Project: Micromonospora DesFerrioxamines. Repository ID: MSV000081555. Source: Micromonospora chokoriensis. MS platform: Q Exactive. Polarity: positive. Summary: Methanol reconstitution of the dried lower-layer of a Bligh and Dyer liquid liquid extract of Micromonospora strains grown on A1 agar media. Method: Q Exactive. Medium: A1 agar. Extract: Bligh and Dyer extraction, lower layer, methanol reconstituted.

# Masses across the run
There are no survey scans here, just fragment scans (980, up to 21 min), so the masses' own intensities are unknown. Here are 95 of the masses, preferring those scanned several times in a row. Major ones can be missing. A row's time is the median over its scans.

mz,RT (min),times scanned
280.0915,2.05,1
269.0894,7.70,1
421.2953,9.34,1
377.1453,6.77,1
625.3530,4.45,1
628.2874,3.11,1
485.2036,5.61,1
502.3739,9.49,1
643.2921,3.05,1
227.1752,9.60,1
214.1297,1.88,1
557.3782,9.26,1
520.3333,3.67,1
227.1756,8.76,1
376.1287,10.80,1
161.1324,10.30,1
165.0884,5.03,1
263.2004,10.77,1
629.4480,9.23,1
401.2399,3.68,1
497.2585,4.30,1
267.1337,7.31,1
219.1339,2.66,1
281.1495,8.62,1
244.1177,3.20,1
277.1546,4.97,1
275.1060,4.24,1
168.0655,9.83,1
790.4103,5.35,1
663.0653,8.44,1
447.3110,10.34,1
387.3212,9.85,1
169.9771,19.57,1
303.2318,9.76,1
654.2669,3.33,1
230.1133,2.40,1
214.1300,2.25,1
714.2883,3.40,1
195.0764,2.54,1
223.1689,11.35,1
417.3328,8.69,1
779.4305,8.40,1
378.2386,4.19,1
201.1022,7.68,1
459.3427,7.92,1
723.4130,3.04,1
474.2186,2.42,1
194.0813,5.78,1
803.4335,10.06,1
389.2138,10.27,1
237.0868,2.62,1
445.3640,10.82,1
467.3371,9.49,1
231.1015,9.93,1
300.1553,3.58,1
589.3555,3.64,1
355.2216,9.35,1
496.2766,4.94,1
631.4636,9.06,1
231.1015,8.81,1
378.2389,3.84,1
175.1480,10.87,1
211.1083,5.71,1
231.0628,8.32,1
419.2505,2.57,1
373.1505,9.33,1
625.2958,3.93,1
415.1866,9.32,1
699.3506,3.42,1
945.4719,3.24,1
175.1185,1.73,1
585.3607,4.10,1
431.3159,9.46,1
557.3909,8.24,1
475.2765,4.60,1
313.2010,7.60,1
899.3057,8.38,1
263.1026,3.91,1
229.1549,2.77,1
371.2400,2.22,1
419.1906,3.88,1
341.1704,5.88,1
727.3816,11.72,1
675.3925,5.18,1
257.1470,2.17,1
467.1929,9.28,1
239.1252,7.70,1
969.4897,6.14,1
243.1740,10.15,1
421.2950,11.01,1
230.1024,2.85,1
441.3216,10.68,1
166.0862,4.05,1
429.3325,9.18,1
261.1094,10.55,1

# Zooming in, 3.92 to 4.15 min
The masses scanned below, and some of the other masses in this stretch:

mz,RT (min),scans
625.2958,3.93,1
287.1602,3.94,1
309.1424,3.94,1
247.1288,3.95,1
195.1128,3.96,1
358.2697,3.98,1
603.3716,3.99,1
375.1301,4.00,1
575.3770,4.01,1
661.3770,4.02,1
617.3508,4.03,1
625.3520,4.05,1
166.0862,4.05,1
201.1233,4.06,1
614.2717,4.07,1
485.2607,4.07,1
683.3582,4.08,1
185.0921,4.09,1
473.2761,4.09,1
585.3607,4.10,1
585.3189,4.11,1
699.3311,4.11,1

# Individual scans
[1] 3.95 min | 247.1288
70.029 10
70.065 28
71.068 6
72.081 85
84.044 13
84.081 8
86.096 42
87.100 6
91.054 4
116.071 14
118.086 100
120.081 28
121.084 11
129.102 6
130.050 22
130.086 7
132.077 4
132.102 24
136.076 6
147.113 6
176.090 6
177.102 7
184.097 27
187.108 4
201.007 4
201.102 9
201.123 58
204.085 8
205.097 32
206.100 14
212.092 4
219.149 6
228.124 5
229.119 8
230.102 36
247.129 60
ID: C10H19N2O5+; most likely C10H18N2O5 as [M+H]+. No structure assigned.
Fragment ions: 70.029 C3H4NO+; 70.065 C4H8N+; 72.081 C4H10N+; 84.044 C4H6NO+; 84.081 C5H10N+; 86.096 C5H12N+; 91.054 C7H7+; 116.071 C5H10NO2+; 118.086 C5H12NO2+; 120.081 C8H10N+; 129.102 C6H13N2O+; 130.050 C5H8NO3+; 130.086 C6H12NO2+; 132.102 C6H14NO2+; 136.076 C8H10NO+; 147.113 C6H15N2O2+; 184.097 C9H14NO3+ (loss of CH5NO2); 187.108 C8H15N2O3+ (loss of C2H4O2); 201.123 C9H17N2O3+ (loss of CH2O2); 212.092 C10H14NO4+ (loss of H2O + NH3); 229.119 C10H17N2O4+ (loss of H2O); 230.102 C10H16NO5+ (loss of NH3); 247.129 C10H19N2O5+ precursor
Chance of each structure for C10H18N2O5 [M+H]+: 0.34 gamma-glutamylvaline, CC(C)C(NC(=O)CCC(N)C(=O)O)C(=O)O; 0.10 2-amino-5-[[(1S)-1-carboxybutyl]amino]-5-oxopentanoic acid, CCCC(NC(=O)CCC(N)C(=O)O)C(=O)O; 0.03 H-glu-val-oh, CC(C)C(NC(=O)C(N)CCC(=O)O)C(=O)O; 0.53 not listed

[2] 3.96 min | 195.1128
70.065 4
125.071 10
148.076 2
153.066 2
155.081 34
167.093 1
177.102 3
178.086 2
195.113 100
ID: C10H15N2O2+; most likely C10H14N2O2 as [M+H]+. No structure assigned.
Fragment ions: 70.065 C4H8N+; 125.071 C6H9N2O+ (loss of C4H6O); 148.076 C9H10NO+ (loss of CH5NO); 153.066 C7H9N2O2+ (loss of C3H6); 155.081 C7H11N2O2+ (loss of C3H4); 177.102 C10H13N2O+ (loss of H2O); 178.086 C10H12NO2+ (loss of NH3); 195.113 C10H15N2O2+ precursor
Chance of each structure for C10H14N2O2 [M+H]+: 0.27 O=C1C2CCCN2C(=O)C2CCCN12; 0.15 C=CCC1NC(=O)C2CCCN2C1=O; 0.07 C=CCN1CC(=O)N2CCCC2C1=O; 0.03 CC(C)=C1NC(=O)C2CCCN2C1=O (in silico); 0.48 not listed

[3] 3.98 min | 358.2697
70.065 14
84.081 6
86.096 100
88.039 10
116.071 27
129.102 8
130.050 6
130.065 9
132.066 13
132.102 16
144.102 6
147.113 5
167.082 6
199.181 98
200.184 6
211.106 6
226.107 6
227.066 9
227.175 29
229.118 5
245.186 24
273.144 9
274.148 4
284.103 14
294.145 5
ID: C18H36N3O4+; most likely C18H35N3O4 as [M+H]+. No structure assigned.
Fragment ions: 70.065 C4H8N+; 84.081 C5H10N+; 86.096 C5H12N+; 88.039 C3H6NO2+; 116.071 C5H10NO2+; 129.102 C6H13N2O+; 130.050 C5H8NO3+; 130.065 C9H8N+; 132.066 C5H10NO3+; 132.102 C6H14NO2+; 144.102 C7H14NO2+; 147.113 C6H15N2O2+; 167.082 C8H11N2O2+; 199.181 C11H23N2O+; 227.175 C12H23N2O2+; 229.118 C10H17N2O4+; 245.186 C12H25N2O3+
Chance of each structure for C18H35N3O4 [M+H]+: 0.15 Leu-leu-leu, CC(C)CC(N)C(=O)NC(CC(C)C)C(=O)NC(CC(C)C)C(=O)O; 0.04 Ile-Ile-Ile, CCC(C)C(N)C(=O)NC(C(=O)NC(C(=O)O)C(C)CC)C(C)CC; 0.81 not listed

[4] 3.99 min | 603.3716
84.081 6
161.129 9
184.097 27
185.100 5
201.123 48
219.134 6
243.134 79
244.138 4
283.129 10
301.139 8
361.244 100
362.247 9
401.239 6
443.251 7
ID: Likely CC(=O)NCCCCCN(O)C(=O)CCC(=O)NCCCCCN(O)C(=O)CCC(=O)NCCCCCN(O)C(C)=O or a close isomer (C27H50N6O9, [M+H]+).
Fragment ions: 84.081 C5H10N+; 161.129 C7H17N2O2+; 184.097 C9H14NO3+; 201.123 C9H17N2O3+; 219.134 C9H19N2O4+; 243.134 C11H19N2O4+; 283.129 C13H19N2O5+; 301.139 C13H21N2O6+; 361.244 C16H33N4O5+; 401.239 C18H33N4O6+; 443.251 C20H35N4O7+
Chance of each structure for C27H50N6O9 [M+H]+: 0.18 CC(=O)NCCCCCN(O)C(=O)CCC(=O)NCCCCCN(O)C(=O)CCC(=O)NCCCCCN(O)C(C)=O; 0.82 not listed

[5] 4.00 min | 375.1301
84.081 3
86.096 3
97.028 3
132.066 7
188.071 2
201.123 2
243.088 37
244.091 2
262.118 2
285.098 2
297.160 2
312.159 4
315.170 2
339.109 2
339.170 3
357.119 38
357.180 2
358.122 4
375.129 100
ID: Tentative composition C17H19N4O6+.
Fragment ions: 84.081 C5H10N+; 86.096 C5H12N+; 97.028 C5H5O2+; 132.066 C5H10NO3+; 188.071 C11H10NO2+; 243.088 C12H11N4O2+; 262.118 C13H16N3O3+; 285.098 C14H13N4O3+ (loss of C3H6O3); 339.109 C17H15N4O4+ (loss of 2 H2O); 357.119 C17H17N4O5+ (loss of H2O); 375.129 C17H19N4O6+ precursor
Chance of each structure for C17H18N4O6 [M+H]+: 0.22 Vitamin B2 aldehyde, Cc1cc2nc3c(=O)[nH]c(=O)nc-3n(CC(O)C(O)C(O)C=O)c2cc1C; 0.13 Cc1cc2nc3c(=O)[nH]c(=O)nc-3n(CC3OC(O)C(O)C3O)c2cc1C; 0.65 not listed

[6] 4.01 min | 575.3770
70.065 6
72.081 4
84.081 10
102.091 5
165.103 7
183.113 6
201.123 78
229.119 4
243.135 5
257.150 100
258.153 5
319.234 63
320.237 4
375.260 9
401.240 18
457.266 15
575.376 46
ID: [M+H]+ of C26H50N6O8; a weak lead is CCC(=O)N(O)CCCCCNC(=O)CCC(=O)N(O)CCCCCNC(=O)CCC(=O)N(O)CCCCCN or something close to it.
Fragment ions: 70.065 C4H8N+; 72.081 C4H10N+; 84.081 C5H10N+; 102.091 C5H12NO+; 165.103 C9H13N2O+; 183.113 C9H15N2O2+; 201.123 C9H17N2O3+; 257.150 C12H21N2O4+; 319.234 C14H31N4O4+; 375.260 C17H35N4O5+; 401.240 C18H33N4O6+; 457.266 C21H37N4O7+; 575.376 C26H51N6O8+ precursor
Chance of each structure for C26H50N6O8 [M+H]+: 0.30 CCC(=O)N(O)CCCCCNC(=O)CCC(=O)N(O)CCCCCNC(=O)CCC(=O)N(O)CCCCCN; 0.04 CC(=O)N(O)CCCCCCNC(=O)CCC(=O)N(O)CCCCCNC(=O)CCC(=O)N(O)CCCCCN (in silico); 0.66 not listed

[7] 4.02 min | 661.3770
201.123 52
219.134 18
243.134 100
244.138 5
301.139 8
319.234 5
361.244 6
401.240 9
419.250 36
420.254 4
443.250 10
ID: Tentatively N-Succinyldesferrioxamine B, CC(=O)N(O)CCCCCNC(=O)CCC(=O)N(O)CCCCCNC(=O)CCC(=O)N(O)CCCCCNC(=O)CCC(=O)O (C29H52N6O11, [M+H]+).
Fragment ions: 201.123 C9H17N2O3+; 219.134 C9H19N2O4+; 243.134 C11H19N2O4+; 301.139 C13H21N2O6+; 319.234 C14H31N4O4+; 361.244 C16H33N4O5+; 401.240 C18H33N4O6+; 419.250 C18H35N4O7+; 443.250 C20H35N4O7+
Chance of each structure for C29H52N6O11 [M+H]+: 0.52 N-Succinyldesferrioxamine B, CC(=O)N(O)CCCCCNC(=O)CCC(=O)N(O)CCCCCNC(=O)CCC(=O)N(O)CCCCCNC(=O)CCC(=O)O; 0.48 not listed

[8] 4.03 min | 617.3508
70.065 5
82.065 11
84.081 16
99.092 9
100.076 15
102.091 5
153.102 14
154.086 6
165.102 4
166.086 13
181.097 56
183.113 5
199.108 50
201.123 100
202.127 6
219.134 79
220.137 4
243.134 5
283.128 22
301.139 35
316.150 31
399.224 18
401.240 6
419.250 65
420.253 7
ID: [M+H]+ of C27H48N6O10; a weak lead is O=C1CCC(=O)N(O)CCCCCNC(=O)CCC(=O)N(O)CCCCCN(O)C(=O)CCC(=O)N(O)CCCCCN1 or something close to it.
Fragment ions: 70.065 C4H8N+; 82.065 C5H8N+; 84.081 C5H10N+; 99.092 C5H11N2+; 100.076 C5H10NO+; 102.091 C5H12NO+; 153.102 C8H13N2O+; 154.086 C8H12NO2+; 165.102 C9H13N2O+; 166.086 C9H12NO2+; 181.097 C9H13N2O2+; 183.113 C9H15N2O2+; 199.108 C9H15N2O3+; 201.123 C9H17N2O3+; 219.134 C9H19N2O4+; 243.134 C11H19N2O4+; 283.128 C13H19N2O5+; 301.139 C13H21N2O6+; 316.150 C13H22N3O6+; 399.224 C18H31N4O6+; 401.240 C18H33N4O6+; 419.250 C18H35N4O7+

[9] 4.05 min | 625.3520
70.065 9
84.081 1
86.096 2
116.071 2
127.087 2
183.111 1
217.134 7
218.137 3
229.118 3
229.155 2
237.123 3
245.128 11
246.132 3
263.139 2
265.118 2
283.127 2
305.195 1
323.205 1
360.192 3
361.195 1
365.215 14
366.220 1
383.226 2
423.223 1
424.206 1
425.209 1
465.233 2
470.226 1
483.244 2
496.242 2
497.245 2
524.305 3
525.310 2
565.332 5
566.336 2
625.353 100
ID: Appears at about the same time as scan 4, and the two masses fit one molecule, C27H50N6O9, as [M+H]+ there and [M+Na]+ here. Tentatively CC(=O)NCCCCCN(O)C(=O)CCC(=O)NCCCCCN(O)C(=O)CCC(=O)NCCCCCN(O)C(C)=O (C27H50N6O9, [M+Na]+).
Fragment ions: 70.065 C4H8N+; 84.081 C5H10N+; 86.096 C5H12N+; 116.071 C5H10NO2+; 127.087 C6H11N2O+; 183.111 C7H16N2NaO2+; 217.134 C13H17N2O+; 229.118 C10H17N2O4+; 229.155 C11H21N2O3+; 237.123 C12H17N2O3+; 245.128 C14H17N2O2+; 263.139 C14H19N2O3+; 323.205 C14H28N4NaO3+; 360.192 C19H29NaO5+•; 424.206 C18H31N3NaO7+; 497.245 C20H36N5NaO8+•; 524.305 C23H43N5NaO7+; 565.332 C25H46N6NaO7+ (loss of C2H4O2); 625.353 C27H50N6NaO9+ precursor
Chance of each structure for C27H50N6O9 [M+Na]+: 0.52 CC(=O)NCCCCCN(O)C(=O)CCC(=O)NCCCCCN(O)C(=O)CCC(=O)NCCCCCN(O)C(C)=O; 0.48 not listed

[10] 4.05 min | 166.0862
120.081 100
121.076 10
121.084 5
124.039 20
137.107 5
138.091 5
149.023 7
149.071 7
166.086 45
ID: Ion formula C9H12NO2+; adduct and structure open.
Fragment ions: 120.081 C8H10N+ (loss of CH2O2); 124.039 C6H6NO2+ (loss of C3H6); 138.091 C8H12NO+ (loss of CO); 166.086 C9H12NO2+ precursor
Chance of each structure: 0.26 Cinnamic acid, O=C(O)C=Cc1ccccc1 as [M+NH4]+; 0.12 Phenylalanine, NC(Cc1ccccc1)C(=O)O as [M+H]+; 0.62 not listed

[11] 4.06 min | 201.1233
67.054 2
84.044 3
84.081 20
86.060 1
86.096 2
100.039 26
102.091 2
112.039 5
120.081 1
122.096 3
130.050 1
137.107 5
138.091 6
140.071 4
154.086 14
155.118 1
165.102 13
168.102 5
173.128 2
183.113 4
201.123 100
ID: Ion formula C9H17N2O3+; adduct and structure open. May be an in-source fragment.
Fragment ions: 67.054 C5H7+; 84.044 C4H6NO+; 84.081 C5H10N+; 86.060 C4H8NO+; 86.096 C5H12N+; 100.039 C4H6NO2+; 102.091 C5H12NO+ (loss of C4H5NO2); 112.039 C5H6NO2+ (loss of C4H11NO); 120.081 C8H10N+; 122.096 C8H12N+ (loss of CH5NO3); 130.050 C5H8NO3+ (loss of C4H9N); 137.107 C8H13N2+ (loss of CH2O2 + H2O); 138.091 C8H12NO+ (loss of CH5NO2); 140.071 C7H10NO2+ (loss of C2H7NO); 154.086 C8H12NO2+ (loss of CH5NO); 155.118 C8H15N2O+ (loss of CH2O2); 165.102 C9H13N2O+ (loss of 2 H2O); 173.128 C8H17N2O2+ (loss of CO); 183.113 C9H15N2O2+ (loss of H2O); 201.123 C9H17N2O3+ precursor

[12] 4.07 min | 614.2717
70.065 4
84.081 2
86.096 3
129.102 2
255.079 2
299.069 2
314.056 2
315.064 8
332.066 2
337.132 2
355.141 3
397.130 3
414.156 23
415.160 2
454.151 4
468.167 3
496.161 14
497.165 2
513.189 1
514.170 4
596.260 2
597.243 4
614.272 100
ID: By mass alone: 129.102 C6H13N2O+, 86.096 C5H12N+, 84.081 C5H10N+, 70.065 C4H8N+. Possible markers: 70.065 (proline immonium). No confident formula. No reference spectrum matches.

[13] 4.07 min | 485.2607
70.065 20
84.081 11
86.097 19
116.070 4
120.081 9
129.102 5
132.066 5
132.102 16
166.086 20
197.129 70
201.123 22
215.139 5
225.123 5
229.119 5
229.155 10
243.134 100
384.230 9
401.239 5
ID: Tentative composition C22H37N4O8+.
Fragment ions: 70.065 C4H8N+; 84.081 C5H10N+; 86.097 C5H12N+; 116.070 C5H10NO2+; 120.081 C8H10N+; 129.102 C6H13N2O+; 132.066 C5H10NO3+; 132.102 C6H14NO2+; 166.086 C9H12NO2+; 197.129 C10H17N2O2+; 201.123 C9H17N2O3+; 215.139 C10H19N2O3+; 225.123 C11H17N2O3+; 229.119 C10H17N2O4+; 229.155 C11H21N2O3+; 243.134 C11H19N2O4+; 401.239 C18H33N4O6+ (loss of C4H4O2)

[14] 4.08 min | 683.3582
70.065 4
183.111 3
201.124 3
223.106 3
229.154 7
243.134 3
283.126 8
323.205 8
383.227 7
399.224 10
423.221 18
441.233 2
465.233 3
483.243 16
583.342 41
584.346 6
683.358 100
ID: Elutes with scan 7, and together they fit one molecule, C29H52N6O11, as [M+H]+ there and [M+Na]+ here. So this ion is probably C29H52N6NaO11+.
Fragment ions: 70.065 C4H8N+; 183.111 C7H16N2NaO2+; 201.124 C9H17N2O3+; 223.106 C9H16N2NaO3+; 229.154 C11H21N2O3+; 243.134 C11H19N2O4+; 283.126 C11H20N2NaO5+; 399.224 C18H31N4O6+; 483.243 C20H36N4NaO8+; 583.342 C25H48N6NaO8+; 683.358 C29H52N6NaO11+ precursor
Chance of each structure for C29H52N6O11 [M+Na]+: 0.31 N-Succinyldesferrioxamine B, CC(=O)N(O)CCCCCNC(=O)CCC(=O)N(O)CCCCCNC(=O)CCC(=O)N(O)CCCCCNC(=O)CCC(=O)O; 0.05 Fulvivirgamide B2, CC(=O)NCCCCCN(O)C(=O)CCC(=O)NCCCCCN(O)C(=O)CCC(=O)NCCCCCN(O)C(=O)CCC(=O)O; 0.64 not listed

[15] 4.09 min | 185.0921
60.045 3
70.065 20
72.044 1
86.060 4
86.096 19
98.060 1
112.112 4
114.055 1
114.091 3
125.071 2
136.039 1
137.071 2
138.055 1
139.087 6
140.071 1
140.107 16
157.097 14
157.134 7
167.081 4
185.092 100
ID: Ion formula C8H13N2O3+; adduct and structure open.
Fragment ions: 60.045 C2H6NO+; 70.065 C4H8N+; 72.044 C3H6NO+; 86.060 C4H8NO+ (loss of C4H5NO2); 86.096 C5H12N+ (loss of C3HNO3); 98.060 C5H8NO+ (loss of C3H5NO2); 114.055 C5H8NO2+ (loss of C3H5NO); 114.091 C6H12NO+ (loss of C2HNO2); 125.071 C6H9N2O+ (loss of C2H4O2); 136.039 C7H6NO2+; 137.071 C7H9N2O+ (loss of CH4O2); 138.055 C7H8NO2+ (loss of CH5NO); 139.087 C7H11N2O+ (loss of CH2O2); 140.071 C7H10NO2+ (loss of CH3NO); 157.097 C7H13N2O2+ (loss of CO); 167.081 C8H11N2O2+ (loss of H2O); 185.092 C8H13N2O3+ precursor

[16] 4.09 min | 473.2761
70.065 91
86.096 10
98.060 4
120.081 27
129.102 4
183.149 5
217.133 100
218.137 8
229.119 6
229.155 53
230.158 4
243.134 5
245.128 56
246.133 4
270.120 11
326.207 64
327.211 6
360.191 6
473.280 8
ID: C25H37N4O5+; most likely C25H36N4O5 as [M+H]+. No structure assigned.
Fragment ions: 70.065 C4H8N+; 86.096 C5H12N+; 98.060 C5H8NO+; 120.081 C8H10N+; 129.102 C6H13N2O+; 183.149 C10H19N2O+; 217.133 C13H17N2O+; 229.119 C10H17N2O4+; 229.155 C11H21N2O3+; 243.134 C11H19N2O4+; 245.128 C14H17N2O2+; 326.207 C16H28N3O4+; 360.191 C19H26N3O4+; 473.280 C25H37N4O5+ precursor
Chance of each structure for C25H36N4O5 [M+H]+: 0.16 CCC(C)C(NC(=O)C1CCCN1C(=O)C(Cc1ccccc1)NC(=O)C1CCCN1)C(=O)O (in silico); 0.05 CC(C)CC(NC(=O)C1CCCN1C(=O)C(Cc1ccccc1)NC(=O)C1CCCN1)C(=O)O (in silico); 0.79 not listed

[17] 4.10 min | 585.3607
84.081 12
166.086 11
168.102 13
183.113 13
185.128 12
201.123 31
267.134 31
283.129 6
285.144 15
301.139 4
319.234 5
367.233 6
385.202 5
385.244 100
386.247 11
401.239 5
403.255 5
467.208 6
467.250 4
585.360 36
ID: [M+H]+ of dehydroxynocardamine (C27H48N6O8); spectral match. O=C1CCC(=O)NCCCCCN(O)C(=O)CCC(=O)NCCCCCN(O)C(=O)CCC(=O)NCCCCCN1.
Fragment ions: 84.081 C5H10N+; 166.086 C9H12NO2+; 168.102 C9H14NO2+; 183.113 C9H15N2O2+; 185.128 C9H17N2O2+; 201.123 C9H17N2O3+; 267.134 C13H19N2O4+; 283.129 C13H19N2O5+; 285.144 C13H21N2O5+; 301.139 C13H21N2O6+; 319.234 C14H31N4O4+; 385.244 C18H33N4O5+; 401.239 C18H33N4O6+; 403.255 C18H35N4O6+; 467.250 C22H35N4O7+; 585.360 C27H49N6O8+ precursor

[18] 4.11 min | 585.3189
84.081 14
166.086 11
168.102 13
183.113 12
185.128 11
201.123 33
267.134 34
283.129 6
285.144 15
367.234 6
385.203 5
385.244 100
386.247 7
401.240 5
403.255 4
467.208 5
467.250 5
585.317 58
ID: By mass alone: 168.102 C9H14NO2+, 166.086 C9H12NO2+, 84.081 C5H10N+. No confident formula. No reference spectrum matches.

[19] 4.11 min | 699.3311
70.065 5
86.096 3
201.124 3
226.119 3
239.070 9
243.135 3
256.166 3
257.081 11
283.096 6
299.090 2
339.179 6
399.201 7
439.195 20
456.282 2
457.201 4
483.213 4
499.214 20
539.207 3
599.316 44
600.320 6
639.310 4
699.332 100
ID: By mass alone: 86.096 C5H12N+, 70.065 C4H8N+. No confident formula. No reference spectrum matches.

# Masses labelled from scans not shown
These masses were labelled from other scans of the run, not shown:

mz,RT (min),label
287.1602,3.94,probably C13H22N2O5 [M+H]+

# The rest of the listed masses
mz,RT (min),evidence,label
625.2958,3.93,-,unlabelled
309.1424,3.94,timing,probably [M+Na]+ of the molecule that gives 287.1602 (C13H22N2O5)
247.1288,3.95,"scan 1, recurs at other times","probably C10H18N2O5 [M+H]+ (perhaps background, or a peak's tail)"
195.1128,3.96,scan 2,probably C10H14N2O2 [M+H]+
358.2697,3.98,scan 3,probably C18H35N3O4 [M+H]+
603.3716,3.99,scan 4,"likely CC(=O)NCCCCCN(O)C(=O)CCC(=O)NCCCCCN(O)C(=O)CCC(=O)NCCCCCN(O)C(C)=O or an isomer, C27H50N6O9 [M+H]+"
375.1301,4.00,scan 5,tentatively C17H19N4O6+
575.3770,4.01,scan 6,"tentatively CCC(=O)N(O)CCCCCNC(=O)CCC(=O)N(O)CCCCCNC(=O)CCC(=O)N(O)CCCCCN or an isomer, C26H50N6O8 [M+H]+"
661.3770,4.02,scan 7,"tentatively N-Succinyldesferrioxamine B, C29H52N6O11 [M+H]+"
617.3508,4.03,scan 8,"tentatively O=C1CCC(=O)N(O)CCCCCNC(=O)CCC(=O)N(O)CCCCCN(O)C(=O)CCC(=O)N(O)CCCCCN1 or an isomer, C27H48N6O10 [M+H]+"
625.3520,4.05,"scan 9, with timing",probably [M+Na]+ of the molecule that gives 603.3716 (C27H50N6O9)
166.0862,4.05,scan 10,C9H12NO2+
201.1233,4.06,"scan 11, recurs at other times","C9H17N2O3+ (perhaps background, or a peak's tail)"
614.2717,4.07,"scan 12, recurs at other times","unlabelled (perhaps background, or a peak's tail)"
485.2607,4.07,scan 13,tentatively C22H37N4O8+
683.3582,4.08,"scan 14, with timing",probably [M+Na]+ of the molecule that gives 661.3770 (tentatively N-Succinyldesferrioxamine B)
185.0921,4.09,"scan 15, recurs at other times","C8H13N2O3+ (perhaps background, or a peak's tail)"
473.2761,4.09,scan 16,probably C25H36N4O5 [M+H]+
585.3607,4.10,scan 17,"putatively dehydroxynocardamine, C27H48N6O8 [M+H]+"
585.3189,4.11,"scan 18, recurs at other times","unlabelled (perhaps background, or a peak's tail)"
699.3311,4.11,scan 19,unlabelled

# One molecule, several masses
- At 3.94 min, 2 masses probably come from one molecule, C13H22N2O5: 287.1602 [M+H]+ and 309.1424 [M+Na]+.
- At 3.99 min, 2 masses probably come from one molecule, likely CC(=O)NCCCCCN(O)C(=O)CCC(=O)NCCCCCN(O)C(=O)CCC(=O)NCCCCCN(O)C(C)=O or an isomer (C27H50N6O9): 603.3716 [M+H]+ and 625.3520 [M+Na]+.
- At 4.02 min, 2 masses probably come from one molecule, tentatively N-Succinyldesferrioxamine B (C29H52N6O11): 661.3770 [M+H]+ and 683.3582 [M+Na]+.